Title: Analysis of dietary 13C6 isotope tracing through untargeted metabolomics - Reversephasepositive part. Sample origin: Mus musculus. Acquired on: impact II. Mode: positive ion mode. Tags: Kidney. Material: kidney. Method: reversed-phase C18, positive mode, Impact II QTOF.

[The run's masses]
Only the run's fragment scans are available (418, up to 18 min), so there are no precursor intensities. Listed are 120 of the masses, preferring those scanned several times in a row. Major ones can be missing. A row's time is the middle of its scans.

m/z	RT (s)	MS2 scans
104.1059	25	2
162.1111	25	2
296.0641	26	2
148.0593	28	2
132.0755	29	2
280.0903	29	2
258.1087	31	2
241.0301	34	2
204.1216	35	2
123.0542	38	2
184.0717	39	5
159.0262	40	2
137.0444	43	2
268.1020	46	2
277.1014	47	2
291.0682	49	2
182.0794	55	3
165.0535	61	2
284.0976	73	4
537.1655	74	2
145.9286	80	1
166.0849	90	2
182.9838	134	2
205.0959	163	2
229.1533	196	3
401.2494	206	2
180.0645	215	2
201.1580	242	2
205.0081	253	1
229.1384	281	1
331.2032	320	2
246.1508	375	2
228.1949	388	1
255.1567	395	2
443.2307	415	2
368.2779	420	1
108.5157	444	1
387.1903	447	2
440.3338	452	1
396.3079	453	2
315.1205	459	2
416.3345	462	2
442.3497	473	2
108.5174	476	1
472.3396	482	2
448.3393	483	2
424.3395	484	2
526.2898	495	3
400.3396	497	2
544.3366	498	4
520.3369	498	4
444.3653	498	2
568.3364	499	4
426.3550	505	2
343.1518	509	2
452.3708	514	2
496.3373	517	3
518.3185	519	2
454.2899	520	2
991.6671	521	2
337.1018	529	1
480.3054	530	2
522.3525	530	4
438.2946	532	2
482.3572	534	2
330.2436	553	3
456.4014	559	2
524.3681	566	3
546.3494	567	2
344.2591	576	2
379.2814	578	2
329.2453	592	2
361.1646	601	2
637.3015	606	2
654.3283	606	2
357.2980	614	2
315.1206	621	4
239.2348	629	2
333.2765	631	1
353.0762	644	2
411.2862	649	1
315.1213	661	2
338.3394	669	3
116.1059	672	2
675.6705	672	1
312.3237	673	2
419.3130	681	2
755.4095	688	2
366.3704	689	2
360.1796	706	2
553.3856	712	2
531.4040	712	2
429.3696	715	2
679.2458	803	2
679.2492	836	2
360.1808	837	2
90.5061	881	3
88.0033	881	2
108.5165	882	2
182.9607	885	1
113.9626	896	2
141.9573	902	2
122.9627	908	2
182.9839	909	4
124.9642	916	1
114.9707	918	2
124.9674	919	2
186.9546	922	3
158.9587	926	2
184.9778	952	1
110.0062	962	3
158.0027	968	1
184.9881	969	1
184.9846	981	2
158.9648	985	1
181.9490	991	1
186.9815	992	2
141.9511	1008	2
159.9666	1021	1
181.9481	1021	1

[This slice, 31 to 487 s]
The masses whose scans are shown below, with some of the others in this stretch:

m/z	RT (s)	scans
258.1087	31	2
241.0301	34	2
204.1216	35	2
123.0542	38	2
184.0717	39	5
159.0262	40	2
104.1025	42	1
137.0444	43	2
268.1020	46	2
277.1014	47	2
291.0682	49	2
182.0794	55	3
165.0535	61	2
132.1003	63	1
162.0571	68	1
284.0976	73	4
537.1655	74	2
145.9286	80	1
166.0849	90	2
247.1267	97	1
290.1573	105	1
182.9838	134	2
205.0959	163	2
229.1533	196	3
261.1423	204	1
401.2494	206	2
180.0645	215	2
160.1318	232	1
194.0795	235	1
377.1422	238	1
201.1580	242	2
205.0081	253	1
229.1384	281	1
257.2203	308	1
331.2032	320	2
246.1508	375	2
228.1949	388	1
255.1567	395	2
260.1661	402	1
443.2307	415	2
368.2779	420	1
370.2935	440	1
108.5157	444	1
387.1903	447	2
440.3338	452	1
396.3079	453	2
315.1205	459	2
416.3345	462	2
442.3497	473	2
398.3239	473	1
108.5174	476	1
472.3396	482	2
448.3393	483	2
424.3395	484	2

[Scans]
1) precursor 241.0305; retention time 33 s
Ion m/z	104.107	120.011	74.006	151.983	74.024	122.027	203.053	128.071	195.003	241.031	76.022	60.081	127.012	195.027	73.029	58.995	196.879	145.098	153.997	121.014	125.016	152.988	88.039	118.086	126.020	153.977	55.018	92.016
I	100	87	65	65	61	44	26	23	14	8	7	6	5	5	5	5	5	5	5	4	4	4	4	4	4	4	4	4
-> Assigned product ions: 151.983 C3H6NO2S2+, 128.071 C6H10NO2+, 122.027 C3H8NO2S+, 120.011 C3H6NO2S+, 74.024 C2H4NO2+, 74.006 C2H4NS+. Likely Cystine, NC(CSSCC(N)C(=O)O)C(=O)O (C6H12N2O4S2, [M+H]+). Estimated probability 0.84. Likely class: Carboxylic acids and derivatives.
Ranked candidates for C6H12N2O4S2 [M+H]+: Cystine, NC(CSSCC(N)C(=O)O)C(=O)O, p=84%; something else, p=16%

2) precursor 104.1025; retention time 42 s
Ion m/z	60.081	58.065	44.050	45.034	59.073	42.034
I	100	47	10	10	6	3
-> Unknown.

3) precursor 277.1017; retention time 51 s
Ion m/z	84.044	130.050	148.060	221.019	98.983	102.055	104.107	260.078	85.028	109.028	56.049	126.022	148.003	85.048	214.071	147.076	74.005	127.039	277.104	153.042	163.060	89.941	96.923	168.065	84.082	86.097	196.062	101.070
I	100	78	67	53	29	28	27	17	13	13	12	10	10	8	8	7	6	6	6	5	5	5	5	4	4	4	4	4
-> Precursor loses NH3 to 260.078. Fragments: 148.060 C5H10NO4+, 130.050 C5H8NO3+, 102.055 C4H8NO2+, 84.044 C4H6NO+. [M+H]+ of C10H16N2O7; best candidate, uncertain: .gamma.-Glutamyl-L-glutamic Acid, NC(CCC(=O)NC(CCC(=O)O)C(=O)O)C(=O)O. Estimated probability 0.63. Likely class: Carboxylic acids and derivatives.
Ranked candidates for C10H16N2O7 [M+H]+: .gamma.-Glutamyl-L-glutamic Acid, NC(CCC(=O)NC(CCC(=O)O)C(=O)O)C(=O)O, p=63%; Glu-glu, NC(CCC(=O)O)C(=O)NC(CCC(=O)O)C(=O)O, p=10%; something else, p=27%

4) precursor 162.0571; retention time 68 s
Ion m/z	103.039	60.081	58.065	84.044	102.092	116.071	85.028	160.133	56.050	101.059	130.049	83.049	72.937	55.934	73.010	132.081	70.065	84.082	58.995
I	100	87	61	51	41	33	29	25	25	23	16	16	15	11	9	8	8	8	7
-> Assigned ions: 116.071 C5H10NO2+, 102.092 C5H12NO+, 85.028 C4H5O2+, 84.044 C4H6NO+, 60.081 C3H10N+, 58.065 C3H8N+. Tentative composition C6H12NO2S+. Estimated probability 0.65.
Ranked candidates for C6H11NO2S [M+H]+: CC1(C)NC(C(=O)O)CS1, p=10%; something else, p=90%

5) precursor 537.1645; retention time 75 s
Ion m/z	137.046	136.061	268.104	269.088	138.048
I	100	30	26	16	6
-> Assigned ions: 268.104 C10H14N5O4+, 137.046 C5H5N4O+, 136.061 C5H6N5+. Ion formula C20H25N8O10+; adduct and structure open. Estimated probability 0.91. Likely class: Purine nucleosides.

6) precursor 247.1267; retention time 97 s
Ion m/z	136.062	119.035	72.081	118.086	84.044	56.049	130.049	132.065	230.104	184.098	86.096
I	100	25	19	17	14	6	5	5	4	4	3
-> Precursor loses C5H7NO3 to 118.086. Low-mass fragments fit 130.049 C5H8NO3+, 118.086 C5H12NO2+, 72.081 C4H10N+, 56.049 C3H6N+.

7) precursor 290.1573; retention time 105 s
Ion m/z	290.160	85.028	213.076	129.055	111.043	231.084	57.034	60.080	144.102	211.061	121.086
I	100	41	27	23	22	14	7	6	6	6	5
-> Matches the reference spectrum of CAR 6:1;O2: C13H23NO6, ion [M+H]+. The places of the oxygens and of any double bond are not determined.

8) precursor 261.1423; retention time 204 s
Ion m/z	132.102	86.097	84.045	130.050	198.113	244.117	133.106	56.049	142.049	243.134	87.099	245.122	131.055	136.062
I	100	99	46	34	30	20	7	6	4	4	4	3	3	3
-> Neutral losses: C5H7NO3 (pyroglutamic acid) to 132.102. Marker ions: 86.097 leucine/isoleucine immonium. Neutral formula C11H20N2O5 ([M+H]+); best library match gamma-Glutamylleucine, SMILES CC(C)CC(NC(=O)CCC(N)C(=O)O)C(=O)O. Isomers are not excluded. Belongs to Organic acids and derivatives > Carboxylic acids and derivatives.

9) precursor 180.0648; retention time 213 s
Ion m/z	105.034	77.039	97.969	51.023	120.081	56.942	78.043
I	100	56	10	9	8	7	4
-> Fragment formulas: 105.034 C7H5O+, 77.039 C6H5+, 51.023 C4H3+. Ion formula C9H10NO3+; adduct and structure open. Estimated probability 1.00. Likely class: Benzene and substituted derivatives.

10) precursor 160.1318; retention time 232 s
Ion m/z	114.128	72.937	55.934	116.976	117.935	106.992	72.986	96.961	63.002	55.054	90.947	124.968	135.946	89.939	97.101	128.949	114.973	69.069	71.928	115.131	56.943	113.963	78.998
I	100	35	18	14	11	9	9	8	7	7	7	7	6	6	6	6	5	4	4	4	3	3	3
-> Fragments: 114.128 C7H16N+, 97.101 C7H13+, 69.069 C5H9+, 55.054 C4H7+. Ion formula C8H18NO2+; adduct and structure open. Estimated probability 0.99. Likely class: Carboxylic acids and derivatives.

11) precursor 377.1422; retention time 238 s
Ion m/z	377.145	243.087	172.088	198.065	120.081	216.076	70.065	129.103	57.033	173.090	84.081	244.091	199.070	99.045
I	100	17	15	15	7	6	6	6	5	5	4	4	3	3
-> Assigned product ions: 216.076 C11H10N3O2+, 198.065 C11H8N3O+, 172.088 C10H10N3+, 120.081 C8H10N+. Likely Riboflavin, Cc1cc2nc3c(=O)[nH]c(=O)nc-3n(CC(O)C(O)C(O)CO)c2cc1C (C17H20N4O6, [M+H]+). Estimated probability 0.77.
Ranked candidates for C17H20N4O6 [M+H]+: Riboflavin, Cc1cc2nc3c(=O)[nH]c(=O)nc-3n(CC(O)C(O)C(O)CO)c2cc1C, p=77%; Cc1cc2nc3[nH]c(=O)n(CC(O)C(O)C(O)CO)c(=O)c3nc2cc1C, p=3%; Cc1cccc2c1nc1c(=O)n(C)c(=O)nc-1n2CC(O)C(O)C(O)CO, p=3%; something else, p=17%

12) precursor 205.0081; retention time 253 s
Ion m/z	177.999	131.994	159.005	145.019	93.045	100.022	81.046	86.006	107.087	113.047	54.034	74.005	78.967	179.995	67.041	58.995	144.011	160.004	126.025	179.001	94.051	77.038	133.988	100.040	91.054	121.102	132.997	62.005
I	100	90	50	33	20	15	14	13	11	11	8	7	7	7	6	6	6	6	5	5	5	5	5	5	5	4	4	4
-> Precursor loses HCN to 177.999, CH2O2 to 159.005. Ranked ion formulas (unconfirmed): C6H9N2O2S2+ 0.65. If right, neutral C6H8N2O2S2, [M+H]+. Assuming C6H9N2O2S2+: fragments: 177.999 C5H8NO2S2+, 159.005 C5H7N2S2+, 131.994 C4H6NS2+, 100.022 C4H6NS+, 93.045 C5H5N2+, 81.046 C4H5N2+.

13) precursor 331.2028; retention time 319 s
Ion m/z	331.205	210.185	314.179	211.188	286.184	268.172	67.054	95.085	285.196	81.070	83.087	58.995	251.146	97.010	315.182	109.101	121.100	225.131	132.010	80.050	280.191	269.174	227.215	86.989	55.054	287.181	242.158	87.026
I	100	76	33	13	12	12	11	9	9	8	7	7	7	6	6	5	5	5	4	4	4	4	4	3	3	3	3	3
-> Fragments: 314.179 C16H28NO3S+, 286.184 C15H28NO2S+, 210.185 C13H24NO+. Ion formula C16H31N2O3S+; adduct and structure open. Estimated probability 0.96. Likely class: Carboxylic acids and derivatives.

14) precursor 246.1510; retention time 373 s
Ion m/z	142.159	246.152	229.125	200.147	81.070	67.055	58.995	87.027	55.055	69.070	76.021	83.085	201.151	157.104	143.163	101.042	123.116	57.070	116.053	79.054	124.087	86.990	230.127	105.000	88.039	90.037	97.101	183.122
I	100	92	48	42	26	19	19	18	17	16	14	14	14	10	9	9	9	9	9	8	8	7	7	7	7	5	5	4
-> Precursor loses NH3 to 229.125, CH2O2 to 200.147. Assigned product ions: 229.125 C12H21O2S+, 142.159 C9H20N+. [M+H]+ of C12H23NO2S; best candidate, uncertain: 2-octyl-1,3-thiazolidine-4-carboxylic acid, CCCCCCCCC1NC(C(=O)O)CS1. Estimated probability 0.69. Likely class: Carboxylic acids and derivatives.
Ranked candidates for C12H23NO2S [M+H]+: 2-octyl-1,3-thiazolidine-4-carboxylic acid, CCCCCCCCC1NC(C(=O)O)CS1, p=69%; something else, p=31%

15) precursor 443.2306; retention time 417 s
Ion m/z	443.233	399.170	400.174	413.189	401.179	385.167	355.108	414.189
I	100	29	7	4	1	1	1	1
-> Tentative composition C28H31N2O3+. The call may need more than this one scan. Estimated probability 0.75.

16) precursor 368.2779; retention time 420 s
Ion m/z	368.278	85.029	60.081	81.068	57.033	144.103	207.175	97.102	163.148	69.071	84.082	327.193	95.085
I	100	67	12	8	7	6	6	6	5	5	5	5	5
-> Assigned product ions: 97.102 C7H13+, 85.029 C4H5O2+, 60.081 C3H10N+, 57.033 C3H5O+. Ion formula C21H38NO4+; adduct and structure open. Estimated probability 1.00. Likely class: Fatty Acyls.

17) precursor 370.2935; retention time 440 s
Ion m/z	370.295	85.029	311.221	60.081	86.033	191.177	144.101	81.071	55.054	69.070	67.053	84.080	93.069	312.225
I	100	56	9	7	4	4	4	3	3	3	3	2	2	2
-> Fragment formulas: 311.221 C18H31O4+, 85.029 C4H5O2+, 81.071 C6H9+, 69.070 C5H9+, 60.081 C3H10N+, 55.054 C4H7+. Level 3: CAR 14:1 | C21H39NO4 | [M+H]+.

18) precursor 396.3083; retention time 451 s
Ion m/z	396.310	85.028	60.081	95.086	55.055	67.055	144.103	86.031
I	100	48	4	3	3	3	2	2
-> Assigned product ions: 85.028 C4H5O2+, 60.081 C3H10N+. Ion formula C23H42NO4+; adduct and structure open. Estimated probability 1.00. Likely class: Fatty Acyls.

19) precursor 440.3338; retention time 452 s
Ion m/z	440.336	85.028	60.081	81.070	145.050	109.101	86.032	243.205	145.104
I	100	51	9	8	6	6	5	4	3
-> Fragment formulas: 85.028 C4H5O2+, 60.081 C3H10N+. CAR 18:2;O, C25H45NO5, [M+H]+; acylcarnitine by its class-specific fragments.

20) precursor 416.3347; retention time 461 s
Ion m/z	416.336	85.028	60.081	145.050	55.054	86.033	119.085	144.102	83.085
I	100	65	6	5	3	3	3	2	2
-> Fragments: 85.028 C4H5O2+, 60.081 C3H10N+. Lipid: CAR 16:0;O (C23H45NO5, [M+H]+).

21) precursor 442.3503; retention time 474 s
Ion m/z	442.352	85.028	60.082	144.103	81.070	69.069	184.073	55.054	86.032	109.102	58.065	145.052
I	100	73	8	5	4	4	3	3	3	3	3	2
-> Fragments: 85.028 C4H5O2+, 81.070 C6H9+, 69.069 C5H9+, 60.082 C3H10N+. acylcarnitine; CAR 18:1;O; C25H47NO5; [M+H]+. Only the carbons, unsaturation and extra oxygens of the chain are known.

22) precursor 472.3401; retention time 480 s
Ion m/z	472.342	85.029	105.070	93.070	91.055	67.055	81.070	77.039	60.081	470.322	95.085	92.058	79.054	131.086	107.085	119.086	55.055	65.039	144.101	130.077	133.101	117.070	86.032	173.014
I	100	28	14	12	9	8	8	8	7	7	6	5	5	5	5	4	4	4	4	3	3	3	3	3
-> Peaks explained: 105.070 C8H9+, 93.070 C7H9+, 91.055 C7H7+, 85.029 C4H5O2+, 81.070 C6H9+, 67.055 C5H7+. Ion formula C29H46NO4+; adduct and structure open. Estimated probability 1.00. Likely class: Fatty Acyls.

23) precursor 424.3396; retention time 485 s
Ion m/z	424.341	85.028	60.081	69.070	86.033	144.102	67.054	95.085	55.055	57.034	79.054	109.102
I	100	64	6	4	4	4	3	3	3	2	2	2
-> Fragment formulas: 85.028 C4H5O2+, 69.070 C5H9+, 60.081 C3H10N+. Ion formula C25H46NO4+; adduct and structure open. Estimated probability 1.00.

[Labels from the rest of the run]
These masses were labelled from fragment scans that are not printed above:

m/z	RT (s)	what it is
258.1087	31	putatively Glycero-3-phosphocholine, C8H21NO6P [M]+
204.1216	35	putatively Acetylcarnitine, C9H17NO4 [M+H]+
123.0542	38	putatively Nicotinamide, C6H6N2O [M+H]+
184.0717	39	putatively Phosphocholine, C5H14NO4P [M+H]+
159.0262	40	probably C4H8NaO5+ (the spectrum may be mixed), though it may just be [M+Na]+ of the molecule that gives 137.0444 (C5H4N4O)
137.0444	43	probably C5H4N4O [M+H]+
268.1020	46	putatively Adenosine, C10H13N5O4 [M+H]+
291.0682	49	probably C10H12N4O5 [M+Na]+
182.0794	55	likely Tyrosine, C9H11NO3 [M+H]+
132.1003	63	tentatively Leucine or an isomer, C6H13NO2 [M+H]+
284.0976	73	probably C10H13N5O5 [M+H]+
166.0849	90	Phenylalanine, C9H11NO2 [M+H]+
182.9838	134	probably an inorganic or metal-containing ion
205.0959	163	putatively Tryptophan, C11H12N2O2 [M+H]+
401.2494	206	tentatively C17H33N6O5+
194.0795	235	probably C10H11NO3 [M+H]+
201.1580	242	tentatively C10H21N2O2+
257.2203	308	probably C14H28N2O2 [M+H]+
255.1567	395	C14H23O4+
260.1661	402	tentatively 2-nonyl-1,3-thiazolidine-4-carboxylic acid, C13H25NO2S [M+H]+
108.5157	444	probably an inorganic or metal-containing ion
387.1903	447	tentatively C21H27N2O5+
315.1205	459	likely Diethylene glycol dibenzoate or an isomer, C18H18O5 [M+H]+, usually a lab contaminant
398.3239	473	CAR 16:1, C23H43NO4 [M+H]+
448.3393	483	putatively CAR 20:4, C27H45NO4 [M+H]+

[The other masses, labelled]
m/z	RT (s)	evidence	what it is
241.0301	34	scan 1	likely Cystine, C6H12N2O4S2 [M+H]+
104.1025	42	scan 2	unknown
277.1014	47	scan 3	tentatively .gamma.-Glutamyl-L-glutamic Acid, C10H16N2O7 [M+H]+
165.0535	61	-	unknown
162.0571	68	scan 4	tentatively C6H12NO2S+
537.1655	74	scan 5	C20H25N8O10+
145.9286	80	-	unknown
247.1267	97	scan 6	unknown
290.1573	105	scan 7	putatively CAR 6:1;O2, C13H23NO6 [M+H]+
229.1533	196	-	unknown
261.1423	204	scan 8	putatively gamma-Glutamylleucine or an isomer, C11H20N2O5 [M+H]+
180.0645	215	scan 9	C9H10NO3+
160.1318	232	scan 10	C8H18NO2+
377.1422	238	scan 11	likely Riboflavin, C17H20N4O6 [M+H]+
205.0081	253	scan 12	unknown
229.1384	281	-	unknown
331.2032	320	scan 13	C16H31N2O3S+
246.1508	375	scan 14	tentatively 2-octyl-1,3-thiazolidine-4-carboxylic acid, C12H23NO2S [M+H]+
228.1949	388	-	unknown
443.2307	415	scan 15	tentatively C28H31N2O3+
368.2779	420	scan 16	C21H38NO4+
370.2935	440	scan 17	CAR 14:1, C21H39NO4 [M+H]+
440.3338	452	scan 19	CAR 18:2;O, C25H45NO5 [M+H]+
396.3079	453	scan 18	C23H42NO4+
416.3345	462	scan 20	CAR 16:0;O, C23H45NO5 [M+H]+
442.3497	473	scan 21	CAR 18:1;O, C25H47NO5 [M+H]+
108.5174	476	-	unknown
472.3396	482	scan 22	C29H46NO4+
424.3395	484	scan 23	C25H46NO4+